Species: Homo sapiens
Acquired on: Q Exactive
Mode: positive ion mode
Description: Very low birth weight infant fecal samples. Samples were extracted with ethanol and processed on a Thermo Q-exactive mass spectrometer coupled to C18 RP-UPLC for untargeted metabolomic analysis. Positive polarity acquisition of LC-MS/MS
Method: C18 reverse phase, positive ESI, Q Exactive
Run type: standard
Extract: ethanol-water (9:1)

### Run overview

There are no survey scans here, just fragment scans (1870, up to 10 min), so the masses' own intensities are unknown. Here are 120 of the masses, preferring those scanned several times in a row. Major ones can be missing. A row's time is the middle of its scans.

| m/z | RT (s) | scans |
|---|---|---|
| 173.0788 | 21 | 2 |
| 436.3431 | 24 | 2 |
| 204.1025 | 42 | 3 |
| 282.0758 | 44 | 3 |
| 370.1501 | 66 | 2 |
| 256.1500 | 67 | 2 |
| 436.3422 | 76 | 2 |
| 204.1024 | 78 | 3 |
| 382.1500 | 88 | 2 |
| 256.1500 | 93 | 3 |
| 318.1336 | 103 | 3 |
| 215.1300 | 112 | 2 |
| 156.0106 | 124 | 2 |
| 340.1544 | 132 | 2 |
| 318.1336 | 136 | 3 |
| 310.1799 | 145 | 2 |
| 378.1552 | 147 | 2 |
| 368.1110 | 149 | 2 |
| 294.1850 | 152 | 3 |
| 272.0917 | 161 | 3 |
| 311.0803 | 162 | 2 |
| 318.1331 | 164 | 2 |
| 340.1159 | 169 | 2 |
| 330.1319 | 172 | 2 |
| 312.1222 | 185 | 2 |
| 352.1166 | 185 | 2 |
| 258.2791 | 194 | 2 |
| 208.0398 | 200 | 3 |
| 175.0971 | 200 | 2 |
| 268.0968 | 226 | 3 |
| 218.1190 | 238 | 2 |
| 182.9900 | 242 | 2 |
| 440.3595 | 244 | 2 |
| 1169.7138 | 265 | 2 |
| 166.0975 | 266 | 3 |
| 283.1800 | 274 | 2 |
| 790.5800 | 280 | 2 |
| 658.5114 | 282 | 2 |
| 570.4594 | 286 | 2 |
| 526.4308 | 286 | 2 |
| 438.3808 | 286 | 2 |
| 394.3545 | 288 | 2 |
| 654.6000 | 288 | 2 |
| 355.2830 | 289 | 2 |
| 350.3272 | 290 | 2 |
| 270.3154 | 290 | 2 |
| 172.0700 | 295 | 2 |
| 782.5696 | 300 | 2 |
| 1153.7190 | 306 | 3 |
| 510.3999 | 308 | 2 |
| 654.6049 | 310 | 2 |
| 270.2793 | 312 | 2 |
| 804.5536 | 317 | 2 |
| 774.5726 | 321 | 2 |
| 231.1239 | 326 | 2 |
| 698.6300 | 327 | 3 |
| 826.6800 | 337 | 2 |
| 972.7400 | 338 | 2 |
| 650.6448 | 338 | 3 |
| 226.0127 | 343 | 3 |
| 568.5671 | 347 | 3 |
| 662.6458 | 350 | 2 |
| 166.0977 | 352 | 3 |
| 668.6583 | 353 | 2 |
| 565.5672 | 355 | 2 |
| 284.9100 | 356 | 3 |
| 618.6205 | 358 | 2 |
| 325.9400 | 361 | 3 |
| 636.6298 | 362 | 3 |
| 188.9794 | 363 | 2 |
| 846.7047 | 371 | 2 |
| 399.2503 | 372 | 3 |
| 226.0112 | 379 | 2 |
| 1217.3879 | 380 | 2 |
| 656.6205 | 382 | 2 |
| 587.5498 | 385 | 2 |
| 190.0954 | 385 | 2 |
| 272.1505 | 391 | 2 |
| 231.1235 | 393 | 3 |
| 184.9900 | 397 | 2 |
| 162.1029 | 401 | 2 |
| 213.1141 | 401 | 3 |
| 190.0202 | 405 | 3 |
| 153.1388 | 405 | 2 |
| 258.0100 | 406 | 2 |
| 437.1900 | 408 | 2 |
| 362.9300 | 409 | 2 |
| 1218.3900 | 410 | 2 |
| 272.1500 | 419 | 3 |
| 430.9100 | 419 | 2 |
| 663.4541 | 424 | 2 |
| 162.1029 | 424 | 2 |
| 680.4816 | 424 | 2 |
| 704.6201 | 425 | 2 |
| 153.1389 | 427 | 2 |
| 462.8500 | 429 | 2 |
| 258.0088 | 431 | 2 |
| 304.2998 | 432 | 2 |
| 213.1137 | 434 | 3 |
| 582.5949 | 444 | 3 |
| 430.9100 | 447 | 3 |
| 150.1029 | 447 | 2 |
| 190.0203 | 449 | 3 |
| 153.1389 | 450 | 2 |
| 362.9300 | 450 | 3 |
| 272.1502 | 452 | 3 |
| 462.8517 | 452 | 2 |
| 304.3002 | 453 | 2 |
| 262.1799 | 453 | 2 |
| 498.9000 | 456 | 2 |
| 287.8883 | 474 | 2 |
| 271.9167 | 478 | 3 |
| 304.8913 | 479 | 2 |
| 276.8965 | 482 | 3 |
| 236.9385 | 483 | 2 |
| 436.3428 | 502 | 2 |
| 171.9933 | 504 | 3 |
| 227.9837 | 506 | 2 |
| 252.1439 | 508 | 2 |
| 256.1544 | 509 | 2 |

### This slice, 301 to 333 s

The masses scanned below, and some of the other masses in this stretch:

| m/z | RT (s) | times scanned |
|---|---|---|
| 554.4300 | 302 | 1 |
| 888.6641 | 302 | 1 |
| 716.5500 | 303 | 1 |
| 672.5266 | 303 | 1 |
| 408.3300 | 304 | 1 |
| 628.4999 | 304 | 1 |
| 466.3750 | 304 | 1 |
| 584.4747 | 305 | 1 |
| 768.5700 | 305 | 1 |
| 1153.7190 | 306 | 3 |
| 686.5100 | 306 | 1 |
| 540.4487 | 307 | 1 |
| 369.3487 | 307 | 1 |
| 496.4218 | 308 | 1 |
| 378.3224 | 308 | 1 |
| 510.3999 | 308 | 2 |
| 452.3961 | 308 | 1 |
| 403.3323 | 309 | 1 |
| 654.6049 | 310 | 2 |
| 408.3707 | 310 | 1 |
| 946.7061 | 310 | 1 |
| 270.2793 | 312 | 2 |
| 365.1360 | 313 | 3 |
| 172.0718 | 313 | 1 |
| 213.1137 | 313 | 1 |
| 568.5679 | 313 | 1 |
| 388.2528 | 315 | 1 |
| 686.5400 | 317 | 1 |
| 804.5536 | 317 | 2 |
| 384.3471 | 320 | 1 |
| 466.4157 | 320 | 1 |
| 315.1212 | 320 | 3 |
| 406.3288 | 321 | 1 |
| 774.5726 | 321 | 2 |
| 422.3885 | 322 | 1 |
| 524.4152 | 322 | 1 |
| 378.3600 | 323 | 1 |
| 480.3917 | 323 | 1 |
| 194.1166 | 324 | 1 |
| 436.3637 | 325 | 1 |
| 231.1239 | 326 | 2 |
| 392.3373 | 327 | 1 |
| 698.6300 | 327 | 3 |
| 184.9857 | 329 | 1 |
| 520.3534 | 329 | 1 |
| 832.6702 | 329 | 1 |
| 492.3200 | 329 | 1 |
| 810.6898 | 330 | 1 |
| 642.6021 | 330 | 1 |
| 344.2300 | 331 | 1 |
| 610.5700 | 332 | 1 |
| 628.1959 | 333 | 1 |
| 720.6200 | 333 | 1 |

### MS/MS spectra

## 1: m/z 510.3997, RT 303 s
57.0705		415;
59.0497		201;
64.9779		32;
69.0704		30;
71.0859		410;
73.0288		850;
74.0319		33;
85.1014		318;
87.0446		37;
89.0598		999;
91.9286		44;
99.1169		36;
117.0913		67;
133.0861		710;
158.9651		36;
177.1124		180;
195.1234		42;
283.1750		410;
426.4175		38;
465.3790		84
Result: Likely formula C26H52O8 ([M+NH4]+, ion C26H56NO8+). (p = 0.97). Likely class: Carboxylic acids and derivatives.
Peak assignments: 57.0705 = C4H9+; 59.0497 = C3H7O+; 71.0859 = C5H11+; 73.0288 = C3H5O2+; 85.1014 = C6H13+; 89.0598 = C4H9O2+; 117.0913 = C6H13O2+; 133.0861 = C6H13O3+; 177.1124 = C8H17O4+; 195.1234 = C8H19O5+; 283.1750 = C12H27O7+; 465.3790 = C25H53O7+ (CH3NO lost)
Candidates for C26H52O8 [M+NH4]+, with the chance of each: CCCCCCCCCCCCCOCCOCCOCCOCCOCCOCCOC=O (in silico), p=0.05; CCCCCCCCCCCCCC(=O)OCCOCCOCCOCCOCCOCCO, p=0.05; none of these, p=0.90

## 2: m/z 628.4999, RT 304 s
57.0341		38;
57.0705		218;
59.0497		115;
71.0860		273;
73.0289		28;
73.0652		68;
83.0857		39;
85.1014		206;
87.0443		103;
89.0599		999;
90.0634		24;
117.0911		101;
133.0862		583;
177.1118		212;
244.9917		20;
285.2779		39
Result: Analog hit: Polidocanol | CCCCCCCCCCCCOCCOCCOCCOCCOCCOCCOCCOCCOCCO | [M+NH4]+ | delta +28.0313 | +C2H4. Formula C32H66O10, [M+NH4]+. Most simply C2H4 more (chain two carbons longer, or two methyls), position undetermined. The formula is firmer than the structure.
Peak assignments: 57.0705 = C4H9+; 71.0860 = C5H11+; 73.0652 = C4H9O+; 83.0857 = C6H11+; 85.1014 = C6H13+; 87.0443 = C4H7O2+; 89.0599 = C4H9O2+; 117.0911 = C6H13O2+; 133.0862 = C6H13O3+; 177.1118 = C8H17O4+; 285.2779 = C18H37O2+

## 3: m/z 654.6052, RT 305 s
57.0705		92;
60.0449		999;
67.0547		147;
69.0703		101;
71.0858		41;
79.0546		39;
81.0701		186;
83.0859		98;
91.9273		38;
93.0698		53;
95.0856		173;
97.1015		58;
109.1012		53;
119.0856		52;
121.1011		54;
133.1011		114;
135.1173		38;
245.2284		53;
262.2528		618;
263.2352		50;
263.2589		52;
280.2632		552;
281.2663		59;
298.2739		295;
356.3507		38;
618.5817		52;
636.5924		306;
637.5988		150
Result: The ion is C40H80NO5+. (p = 0.99). Likely class: Sphingolipids.
Peak assignments: 57.0705 = C4H9+; 60.0449 = C2H6NO+; 67.0547 = C5H7+; 69.0703 = C5H9+; 71.0858 = C5H11+; 81.0701 = C6H9+; 83.0859 = C6H11+; 93.0698 = C7H9+; 95.0856 = C7H11+; 97.1015 = C7H13+; 109.1012 = C8H13+; 119.0856 = C9H11+; 121.1011 = C9H13+; 133.1011 = C10H13+; 262.2528 = C18H32N+; 280.2632 = C18H34NO+; 298.2739 = C18H36NO2+; 618.5817 = C40H76NO3+ (2 H2O lost); 636.5924 = C40H78NO4+ (H2O lost)

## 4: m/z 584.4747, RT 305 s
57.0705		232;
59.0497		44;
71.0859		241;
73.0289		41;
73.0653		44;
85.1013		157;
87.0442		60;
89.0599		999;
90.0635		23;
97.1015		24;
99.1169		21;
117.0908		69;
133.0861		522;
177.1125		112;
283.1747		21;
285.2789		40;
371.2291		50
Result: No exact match. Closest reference: Polidocanol, CCCCCCCCCCCCOCCOCCOCCOCCOCCOCCOCCOCCOCCO ([M+NH4]+ 600.4681), shifted by -15.9949 (-O). Likely C30H62O9, observed as [M+NH4]+. Likely change: one oxygen fewer (a deoxy form). The scaffold is a hypothesis.
Peak assignments: 57.0705 = C4H9+; 71.0859 = C5H11+; 73.0653 = C4H9O+; 85.1013 = C6H13+; 87.0442 = C4H7O2+; 89.0599 = C4H9O2+; 97.1015 = C7H13+; 99.1169 = C7H15+; 117.0908 = C6H13O2+; 133.0861 = C6H13O3+; 177.1125 = C8H17O4+; 283.1747 = C12H27O7+; 285.2789 = C18H37O2+

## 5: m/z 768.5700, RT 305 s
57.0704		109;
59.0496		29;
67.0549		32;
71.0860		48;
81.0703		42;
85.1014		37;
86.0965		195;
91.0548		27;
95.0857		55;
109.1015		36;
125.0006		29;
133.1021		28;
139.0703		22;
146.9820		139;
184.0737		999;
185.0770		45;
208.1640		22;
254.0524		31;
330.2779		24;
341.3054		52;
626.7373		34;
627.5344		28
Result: Low-mass fragments fit 95.0857 C7H11+, 86.0965 C5H12N+, 57.0704 C4H9+.

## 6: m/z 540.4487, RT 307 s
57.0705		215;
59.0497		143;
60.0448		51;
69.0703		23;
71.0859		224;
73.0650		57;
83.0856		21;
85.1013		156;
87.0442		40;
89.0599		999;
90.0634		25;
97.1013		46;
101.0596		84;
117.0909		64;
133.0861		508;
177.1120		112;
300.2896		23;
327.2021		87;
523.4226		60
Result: Likely formula C28H58O8 ([M+NH4]+, ion C28H62NO8+). (p = 0.97).
Peak assignments: 57.0705 = C4H9+; 59.0497 = C3H7O+; 71.0859 = C5H11+; 73.0650 = C4H9O+; 85.1013 = C6H13+; 87.0442 = C4H7O2+; 97.1013 = C7H13+; 101.0596 = C5H9O2+; 117.0909 = C6H13O2+; 327.2021 = C14H31O8+; 523.4226 = C28H59O8+ (NH3 lost)
Candidates for C28H58O8 [M+NH4]+, with the chance of each: CCCCCCCCCCCCCCOCCOCCOCCOCCOCCOCCOCCO, p=0.48; none of these, p=0.52

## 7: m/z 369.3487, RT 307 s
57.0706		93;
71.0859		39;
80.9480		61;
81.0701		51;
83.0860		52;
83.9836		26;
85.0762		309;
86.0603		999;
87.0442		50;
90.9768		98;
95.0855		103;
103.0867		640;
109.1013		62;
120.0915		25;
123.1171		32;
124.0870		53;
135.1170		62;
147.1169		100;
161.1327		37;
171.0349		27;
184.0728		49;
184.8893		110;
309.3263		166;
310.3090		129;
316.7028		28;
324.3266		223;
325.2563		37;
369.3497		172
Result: Likely formula C22H44N2O2 ([M+H]+, ion C22H45N2O2+). (p = 0.93).
Peak assignments: 57.0706 = C4H9+; 81.0701 = C6H9+; 83.0860 = C6H11+; 85.0762 = C4H9N2+; 86.0603 = C4H8NO+; 87.0442 = C4H7O2+; 95.0855 = C7H11+; 103.0867 = C4H11N2O+; 109.1013 = C8H13+; 135.1170 = C10H15+; 147.1169 = C11H15+; 309.3263 = C20H41N2+ (C2H4O2 lost); 310.3090 = C20H40NO+ (C2H5NO lost); 324.3266 = C21H42NO+ (CH3NO lost); 369.3497 = C22H45N2O2+ (precursor)
Candidates for C22H44N2O2 [M+H]+, with the chance of each: CCCCCCCCCCCCCCCCCC(=O)NCCNC(C)=O (in silico), p=0.17; none of these, p=0.83

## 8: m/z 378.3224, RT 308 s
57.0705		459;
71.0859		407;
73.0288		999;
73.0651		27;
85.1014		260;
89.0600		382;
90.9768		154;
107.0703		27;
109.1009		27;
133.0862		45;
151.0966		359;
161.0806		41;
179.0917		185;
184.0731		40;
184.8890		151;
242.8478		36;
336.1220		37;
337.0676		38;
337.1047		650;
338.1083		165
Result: Likely formula C20H40O5 ([M+NH4]+, ion C20H44NO5+). (p = 0.95).
Peak assignments: 57.0705 = C4H9+; 71.0859 = C5H11+; 73.0288 = C3H5O2+; 85.1014 = C6H13+; 151.0966 = C6H15O4+; 161.0806 = C7H13O4+; 179.0917 = C7H15O5+

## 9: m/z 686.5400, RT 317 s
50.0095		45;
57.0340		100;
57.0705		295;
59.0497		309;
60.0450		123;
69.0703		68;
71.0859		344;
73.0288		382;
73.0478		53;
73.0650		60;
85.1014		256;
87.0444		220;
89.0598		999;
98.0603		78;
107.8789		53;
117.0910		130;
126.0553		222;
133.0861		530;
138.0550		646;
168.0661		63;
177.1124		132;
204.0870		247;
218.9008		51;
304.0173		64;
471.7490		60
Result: The ion is C35H76NO11+. (p = 0.98).
Peak assignments: 57.0340 = C3H5O+; 57.0705 = C4H9+; 59.0497 = C3H7O+; 69.0703 = C5H9+; 71.0859 = C5H11+; 73.0288 = C3H5O2+; 73.0650 = C4H9O+; 85.1014 = C6H13+; 87.0444 = C4H7O2+; 89.0598 = C4H9O2+; 117.0910 = C6H13O2+; 133.0861 = C6H13O3+; 168.0661 = C8H10NO3+; 177.1124 = C8H17O4+; 204.0870 = C8H14NO5+

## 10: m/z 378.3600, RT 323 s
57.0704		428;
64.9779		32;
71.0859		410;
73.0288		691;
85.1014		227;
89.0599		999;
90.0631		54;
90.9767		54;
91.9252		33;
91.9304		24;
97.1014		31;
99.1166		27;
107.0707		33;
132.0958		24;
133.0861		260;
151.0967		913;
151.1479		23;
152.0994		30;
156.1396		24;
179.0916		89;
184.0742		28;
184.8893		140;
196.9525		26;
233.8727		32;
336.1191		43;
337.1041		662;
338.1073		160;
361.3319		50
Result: [M+NH4]+ of C21H44O4; a weak lead is 2-[2-(2-pentadecoxyethoxy)ethoxy]ethanol, CCCCCCCCCCCCCCCOCCOCCOCCO or something close to it. (p = 0.68). Likely class: Organooxygen compounds.
Peak assignments: 57.0704 = C4H9+; 71.0859 = C5H11+; 73.0288 = C3H5O2+; 85.1014 = C6H13+; 151.0967 = C6H15O4+; 361.3319 = C21H45O4+ (NH3 lost)

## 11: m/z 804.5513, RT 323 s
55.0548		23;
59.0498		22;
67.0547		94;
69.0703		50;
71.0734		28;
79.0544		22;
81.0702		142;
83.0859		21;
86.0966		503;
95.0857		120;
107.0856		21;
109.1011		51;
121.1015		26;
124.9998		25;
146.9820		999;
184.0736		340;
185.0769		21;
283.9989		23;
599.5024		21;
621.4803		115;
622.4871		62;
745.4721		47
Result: Likely formula C44H80NO8P ([M+Na]+, ion C44H80NNaO8P+). (p = 0.75). Likely class: Glycerophospholipids.
Peak assignments: 67.0547 = C5H7+; 69.0703 = C5H9+; 81.0702 = C6H9+; 86.0966 = C5H12N+; 95.0857 = C7H11+; 109.1011 = C8H13+; 146.9820 = C2H5NaO4P+

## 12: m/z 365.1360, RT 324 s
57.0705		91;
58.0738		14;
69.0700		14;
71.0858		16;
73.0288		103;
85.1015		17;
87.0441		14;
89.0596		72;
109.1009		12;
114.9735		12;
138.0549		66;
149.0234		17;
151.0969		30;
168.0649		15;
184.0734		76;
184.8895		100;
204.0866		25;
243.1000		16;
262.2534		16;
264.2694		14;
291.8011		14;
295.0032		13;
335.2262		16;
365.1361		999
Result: Low-mass fragments fit 109.1009 C8H13+, 89.0596 C4H9O2+, 87.0441 C4H7O2+, 85.1015 C6H13+, 73.0288 C3H5O2+, 71.0858 C5H11+, 69.0700 C5H9+, 57.0705 C4H9+. Often a marker: 89.0596 (polyethylene glycol unit); isomers are possible.

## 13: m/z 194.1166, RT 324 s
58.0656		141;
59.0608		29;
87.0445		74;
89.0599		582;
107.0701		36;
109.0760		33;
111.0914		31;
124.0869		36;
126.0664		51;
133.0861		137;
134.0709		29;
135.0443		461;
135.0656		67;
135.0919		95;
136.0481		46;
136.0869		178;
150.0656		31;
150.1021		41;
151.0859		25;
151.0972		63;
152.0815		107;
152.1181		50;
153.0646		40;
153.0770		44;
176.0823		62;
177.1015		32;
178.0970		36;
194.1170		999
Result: Likely formula C11H15NO2 ([M+H]+, ion C11H16NO2+). A better scan would help confirm this. (p = 0.71).
Peak assignments: 58.0656 = C3H8N+; 87.0445 = C4H7O2+; 135.0443 = C8H7O2+ (C3H9N lost); 194.1170 = C11H16NO2+ (precursor)

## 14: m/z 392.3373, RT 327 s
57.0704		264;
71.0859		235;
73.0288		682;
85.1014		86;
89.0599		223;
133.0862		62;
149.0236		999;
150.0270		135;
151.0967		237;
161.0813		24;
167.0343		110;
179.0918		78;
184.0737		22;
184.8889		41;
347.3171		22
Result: Likely formula C21H42O5 ([M+NH4]+, ion C21H46NO5+). (p = 0.78).
Peak assignments: 57.0704 = C4H9+; 71.0859 = C5H11+; 73.0288 = C3H5O2+; 85.1014 = C6H13+; 151.0967 = C6H15O4+; 179.0918 = C7H15O5+
Candidates for C21H42O5 [M+NH4]+, with the chance of each: CCCCCCCCCCCCCCOCCOCCOCCOC=O (in silico), p=0.19; none of these, p=0.81

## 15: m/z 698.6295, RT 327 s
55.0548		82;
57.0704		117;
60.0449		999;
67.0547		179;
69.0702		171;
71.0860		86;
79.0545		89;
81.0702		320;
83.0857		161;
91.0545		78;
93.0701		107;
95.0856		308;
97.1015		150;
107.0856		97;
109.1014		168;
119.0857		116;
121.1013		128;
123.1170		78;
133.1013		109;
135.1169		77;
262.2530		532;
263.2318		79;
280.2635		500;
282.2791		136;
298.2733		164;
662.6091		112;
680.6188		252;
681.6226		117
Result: Tentatively the lipid Cer 42:1;O5 (C42H83NO6, [M+H]+). (p = 0.61).
Peak assignments: 55.0548 = C4H7+; 57.0704 = C4H9+; 60.0449 = C2H6NO+; 67.0547 = C5H7+; 69.0702 = C5H9+; 71.0860 = C5H11+; 79.0545 = C6H7+; 81.0702 = C6H9+; 83.0857 = C6H11+; 91.0545 = C7H7+; 93.0701 = C7H9+; 95.0856 = C7H11+; 97.1015 = C7H13+; 107.0856 = C8H11+; 109.1014 = C8H13+; 119.0857 = C9H11+; 121.1013 = C9H13+; 123.1170 = C9H15+; 133.1013 = C10H13+; 135.1169 = C10H15+; 262.2530 = C18H32N+; 280.2635 = C18H34NO+; 282.2791 = C18H36NO+; 298.2733 = C18H36NO2+; 662.6091 = C42H80NO4+ (2 H2O lost); 680.6188 = C42H82NO5+ (H2O lost)

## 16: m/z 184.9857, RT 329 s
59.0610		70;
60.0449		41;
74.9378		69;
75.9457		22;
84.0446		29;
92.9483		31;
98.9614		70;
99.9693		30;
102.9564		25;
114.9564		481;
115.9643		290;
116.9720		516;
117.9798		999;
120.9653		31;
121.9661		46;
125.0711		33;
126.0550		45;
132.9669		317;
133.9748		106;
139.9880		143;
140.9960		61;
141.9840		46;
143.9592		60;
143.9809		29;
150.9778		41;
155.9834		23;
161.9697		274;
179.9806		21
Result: Likely inorganic or metal-containing ion. (p = 0.80)

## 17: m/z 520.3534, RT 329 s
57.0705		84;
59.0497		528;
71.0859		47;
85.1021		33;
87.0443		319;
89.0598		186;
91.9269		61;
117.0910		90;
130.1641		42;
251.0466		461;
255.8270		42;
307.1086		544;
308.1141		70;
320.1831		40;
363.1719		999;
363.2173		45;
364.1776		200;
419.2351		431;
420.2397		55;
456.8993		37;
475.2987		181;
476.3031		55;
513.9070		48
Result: Tentatively bis(2,4-ditert-butylphenyl) ethyl phosphate, CCOP(=O)(Oc1ccc(C(C)(C)C)cc1C(C)(C)C)Oc1ccc(C(C)(C)C)cc1C(C)(C)C (C30H47O4P, [M+NH4]+). (p = 0.53).
Peak assignments: 57.0705 = C4H9+; 59.0497 = C3H7O+; 71.0859 = C5H11+; 251.0466 = C12H12O4P+; 307.1086 = C16H20O4P+; 363.1719 = C20H28O4P+; 419.2351 = C24H36O4P+; 475.2987 = C28H44O4P+ (C2H7N lost)
Candidates for C30H47O4P [M+NH4]+, with the chance of each: bis(2,4-ditert-butylphenyl) ethyl phosphate, CCOP(=O)(Oc1ccc(C(C)(C)C)cc1C(C)(C)C)Oc1ccc(C(C)(C)C)cc1C(C)(C)C, p=0.53; none of these, p=0.47

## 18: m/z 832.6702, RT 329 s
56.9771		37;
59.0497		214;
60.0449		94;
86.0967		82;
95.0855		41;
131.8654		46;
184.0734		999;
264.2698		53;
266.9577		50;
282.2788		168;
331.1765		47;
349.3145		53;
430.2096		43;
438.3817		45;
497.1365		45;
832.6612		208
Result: Low-mass fragments fit 86.0967 C5H12N+, 60.0449 C2H6NO+, 59.0497 C3H7O+.

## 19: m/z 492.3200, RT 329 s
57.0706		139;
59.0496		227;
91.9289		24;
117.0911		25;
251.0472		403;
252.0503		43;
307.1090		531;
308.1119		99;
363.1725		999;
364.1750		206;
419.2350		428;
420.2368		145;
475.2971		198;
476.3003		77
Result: Tentatively bis(2,4-ditert-butylphenyl) hydrogen phosphate, CC(C)(C)c1ccc(OP(=O)(O)Oc2ccc(C(C)(C)C)cc2C(C)(C)C)c(C(C)(C)C)c1 (C28H43O4P, [M+NH4]+). (p = 0.63). Likely class: Organic phosphoric acids and derivatives.
Peak assignments: 57.0706 = C4H9+; 59.0496 = C3H7O+; 251.0472 = C12H12O4P+; 307.1090 = C16H20O4P+; 363.1725 = C20H28O4P+; 419.2350 = C24H36O4P+ (C4H11N lost); 475.2971 = C28H44O4P+ (NH3 lost)
Candidates for C28H43O4P [M+NH4]+, with the chance of each: bis(2,4-ditert-butylphenyl) hydrogen phosphate, CC(C)(C)c1ccc(OP(=O)(O)Oc2ccc(C(C)(C)C)cc2C(C)(C)C)c(C(C)(C)C)c1, p=0.63; bis(2,6-ditert-butylphenyl) hydrogen phosphate, CC(C)(C)c1cccc(C(C)(C)C)c1OP(=O)(O)Oc1c(C(C)(C)C)cccc1C(C)(C)C, p=0.04; bis(3,5-ditert-butylphenyl) hydrogen phosphate, CC(C)(C)c1cc(OP(=O)(O)Oc2cc(C(C)(C)C)cc(C(C)(C)C)c2)cc(C(C)(C)C)c1, p=0.03; none of these, p=0.30

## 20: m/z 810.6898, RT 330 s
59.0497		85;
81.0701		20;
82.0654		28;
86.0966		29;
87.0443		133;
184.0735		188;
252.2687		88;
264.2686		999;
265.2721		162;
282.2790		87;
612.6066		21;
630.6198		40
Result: Low-mass fragments fit 87.0443 C4H7O2+, 59.0497 C3H7O+.

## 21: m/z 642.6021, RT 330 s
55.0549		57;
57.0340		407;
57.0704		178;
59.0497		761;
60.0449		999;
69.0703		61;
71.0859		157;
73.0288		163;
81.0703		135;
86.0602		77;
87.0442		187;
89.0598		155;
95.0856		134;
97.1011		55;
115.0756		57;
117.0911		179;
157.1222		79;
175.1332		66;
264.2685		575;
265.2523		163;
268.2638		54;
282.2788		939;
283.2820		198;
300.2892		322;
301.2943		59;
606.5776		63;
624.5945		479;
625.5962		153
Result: The ion is C39H80NO5+. (p = 0.99). Likely class: Sphingolipids.
Peak assignments: 55.0549 = C4H7+; 57.0340 = C3H5O+; 57.0704 = C4H9+; 59.0497 = C3H7O+; 60.0449 = C2H6NO+; 69.0703 = C5H9+; 71.0859 = C5H11+; 73.0288 = C3H5O2+; 81.0703 = C6H9+; 86.0602 = C4H8NO+; 87.0442 = C4H7O2+; 95.0856 = C7H11+; 97.1011 = C7H13+; 115.0756 = C6H11O2+; 117.0911 = C6H13O2+; 157.1222 = C9H17O2+; 175.1332 = C9H19O3+; 264.2685 = C18H34N+; 265.2523 = C18H33O+; 268.2638 = C17H34NO+; 282.2788 = C18H36NO+; 300.2892 = C18H38NO2+; 624.5945 = C39H78NO4+ (H2O lost)

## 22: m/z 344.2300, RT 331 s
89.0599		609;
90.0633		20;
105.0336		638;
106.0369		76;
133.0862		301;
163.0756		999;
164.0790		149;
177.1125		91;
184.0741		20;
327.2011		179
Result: [M+NH4]+ of C14H30O8, probably heptaethylene glycol, OCCOCCOCCOCCOCCOCCOCCO. (p = 0.89). Likely class: Organooxygen compounds.
Peak assignments: 89.0599 = C4H9O2+ (piece *CCOCCO); 105.0336 = C7H5O+; 133.0862 = C6H13O3+ (piece *CCOCCOCCO); 163.0756 = C10H11O2+; 177.1125 = C8H17O4+ (piece *CCOCCOCCOCCO); 327.2011 = C14H31O8+ (NH3 lost)
Candidates for C14H30O8 [M+NH4]+, with the chance of each: heptaethylene glycol, OCCOCCOCCOCCOCCOCCOCCO, p=0.89; none of these, p=0.11

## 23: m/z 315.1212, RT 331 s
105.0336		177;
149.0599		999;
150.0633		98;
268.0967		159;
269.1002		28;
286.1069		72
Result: [M+H]+ of C18H18O5, probably Diethylene glycol dibenzoate, O=C(OCCOCCOC(=O)c1ccccc1)c1ccccc1. (p = 0.83).
Peak assignments: 105.0336 = C7H5O+ benzoyl; 149.0599 = C9H9O2+ (piece *CCOC(=O)c1ccccc1)
Candidates for C18H18O5 [M+H]+, with the chance of each: Diethylene glycol dibenzoate, O=C(OCCOCCOC(=O)c1ccccc1)c1ccccc1, p=0.83; none of these, p=0.17

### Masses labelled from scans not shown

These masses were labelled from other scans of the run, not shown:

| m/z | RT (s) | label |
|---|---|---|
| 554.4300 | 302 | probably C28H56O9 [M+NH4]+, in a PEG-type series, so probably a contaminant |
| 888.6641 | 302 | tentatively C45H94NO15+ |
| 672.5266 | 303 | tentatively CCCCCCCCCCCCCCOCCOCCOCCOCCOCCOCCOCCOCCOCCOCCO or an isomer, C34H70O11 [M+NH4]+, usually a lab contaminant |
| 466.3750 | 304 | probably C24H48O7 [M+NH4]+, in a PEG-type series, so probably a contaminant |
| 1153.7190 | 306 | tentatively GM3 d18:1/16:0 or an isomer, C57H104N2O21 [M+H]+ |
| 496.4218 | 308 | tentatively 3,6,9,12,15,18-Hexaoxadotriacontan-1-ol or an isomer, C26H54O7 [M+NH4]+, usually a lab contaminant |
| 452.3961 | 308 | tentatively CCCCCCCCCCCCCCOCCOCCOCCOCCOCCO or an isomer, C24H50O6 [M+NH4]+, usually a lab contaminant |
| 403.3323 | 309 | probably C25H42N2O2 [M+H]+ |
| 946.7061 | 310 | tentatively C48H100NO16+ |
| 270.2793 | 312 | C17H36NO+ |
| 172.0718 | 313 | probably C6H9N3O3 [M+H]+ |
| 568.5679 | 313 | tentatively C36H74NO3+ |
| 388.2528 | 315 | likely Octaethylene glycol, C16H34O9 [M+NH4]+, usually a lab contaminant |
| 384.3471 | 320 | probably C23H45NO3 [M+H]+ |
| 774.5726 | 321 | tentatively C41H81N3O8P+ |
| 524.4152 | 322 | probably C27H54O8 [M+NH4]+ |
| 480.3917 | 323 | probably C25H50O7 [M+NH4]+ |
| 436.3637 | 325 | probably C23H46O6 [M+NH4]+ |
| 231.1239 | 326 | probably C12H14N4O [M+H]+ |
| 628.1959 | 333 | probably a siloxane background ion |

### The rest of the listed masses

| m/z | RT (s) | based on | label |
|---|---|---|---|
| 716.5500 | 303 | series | likely an ethoxylated polymer, in a series with steps of C2H4O |
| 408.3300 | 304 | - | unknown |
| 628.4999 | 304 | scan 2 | probably C32H66O10 [M+NH4]+, in a PEG-type series, so probably a contaminant |
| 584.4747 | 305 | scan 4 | probably C30H62O9 [M+NH4]+, in a PEG-type series, so probably a contaminant |
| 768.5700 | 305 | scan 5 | unknown |
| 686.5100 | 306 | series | likely an ethoxylated polymer, in a series with steps of C2H4O |
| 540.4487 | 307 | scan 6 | probably C28H58O8 [M+NH4]+, in a PEG-type series, so probably a contaminant |
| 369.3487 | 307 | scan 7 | probably C22H44N2O2 [M+H]+ |
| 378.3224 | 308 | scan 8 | probably C20H40O5 [M+NH4]+, in a PEG-type series, so probably a contaminant |
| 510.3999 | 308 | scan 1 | probably C26H52O8 [M+NH4]+, in a PEG-type series, so probably a contaminant |
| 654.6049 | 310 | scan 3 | C40H80NO5+ |
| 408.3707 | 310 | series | likely an ethoxylated polymer, in a series with steps of C2H4O |
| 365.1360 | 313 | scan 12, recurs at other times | unknown (perhaps background, or a peak's tail) |
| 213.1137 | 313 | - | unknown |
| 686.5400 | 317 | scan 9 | C35H76NO11+ |
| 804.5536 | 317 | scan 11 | probably C44H80NO8P [M+Na]+ |
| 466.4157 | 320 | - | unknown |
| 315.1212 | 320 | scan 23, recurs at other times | likely Diethylene glycol dibenzoate, C18H18O5 [M+H]+, usually a lab contaminant (perhaps background, or a peak's tail) |
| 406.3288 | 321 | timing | probably [M+Na]+ of the molecule that gives 384.3471 (C23H45NO3) |
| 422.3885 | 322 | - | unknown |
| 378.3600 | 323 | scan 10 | tentatively 2-[2-(2-pentadecoxyethoxy)ethoxy]ethanol or an isomer, C21H44O4 [M+NH4]+, usually a lab contaminant |
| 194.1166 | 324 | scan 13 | probably C11H15NO2 [M+H]+ |
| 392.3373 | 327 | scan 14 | probably C21H42O5 [M+NH4]+ |
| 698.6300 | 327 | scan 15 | tentatively Cer 42:1;O5, C42H83NO6 [M+H]+ |
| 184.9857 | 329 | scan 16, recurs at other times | probably an inorganic or metal-containing ion (perhaps background, or a peak's tail) |
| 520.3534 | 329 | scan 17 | tentatively bis(2,4-ditert-butylphenyl) ethyl phosphate, C30H47O4P [M+NH4]+, usually a lab contaminant |
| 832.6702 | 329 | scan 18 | unknown |
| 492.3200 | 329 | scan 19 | tentatively bis(2,4-ditert-butylphenyl) hydrogen phosphate, C28H43O4P [M+NH4]+, usually a lab contaminant |
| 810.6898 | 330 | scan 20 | unknown |
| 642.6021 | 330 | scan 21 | C39H80NO5+ |
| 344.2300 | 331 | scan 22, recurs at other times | likely heptaethylene glycol, C14H30O8 [M+NH4]+, usually a lab contaminant (perhaps background, or a peak's tail) |
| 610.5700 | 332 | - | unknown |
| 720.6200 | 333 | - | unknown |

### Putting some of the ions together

- At 320 s, 2 masses probably come from one molecule, C23H45NO3: 384.3471 [M+H]+ and 406.3288 [M+Na]+.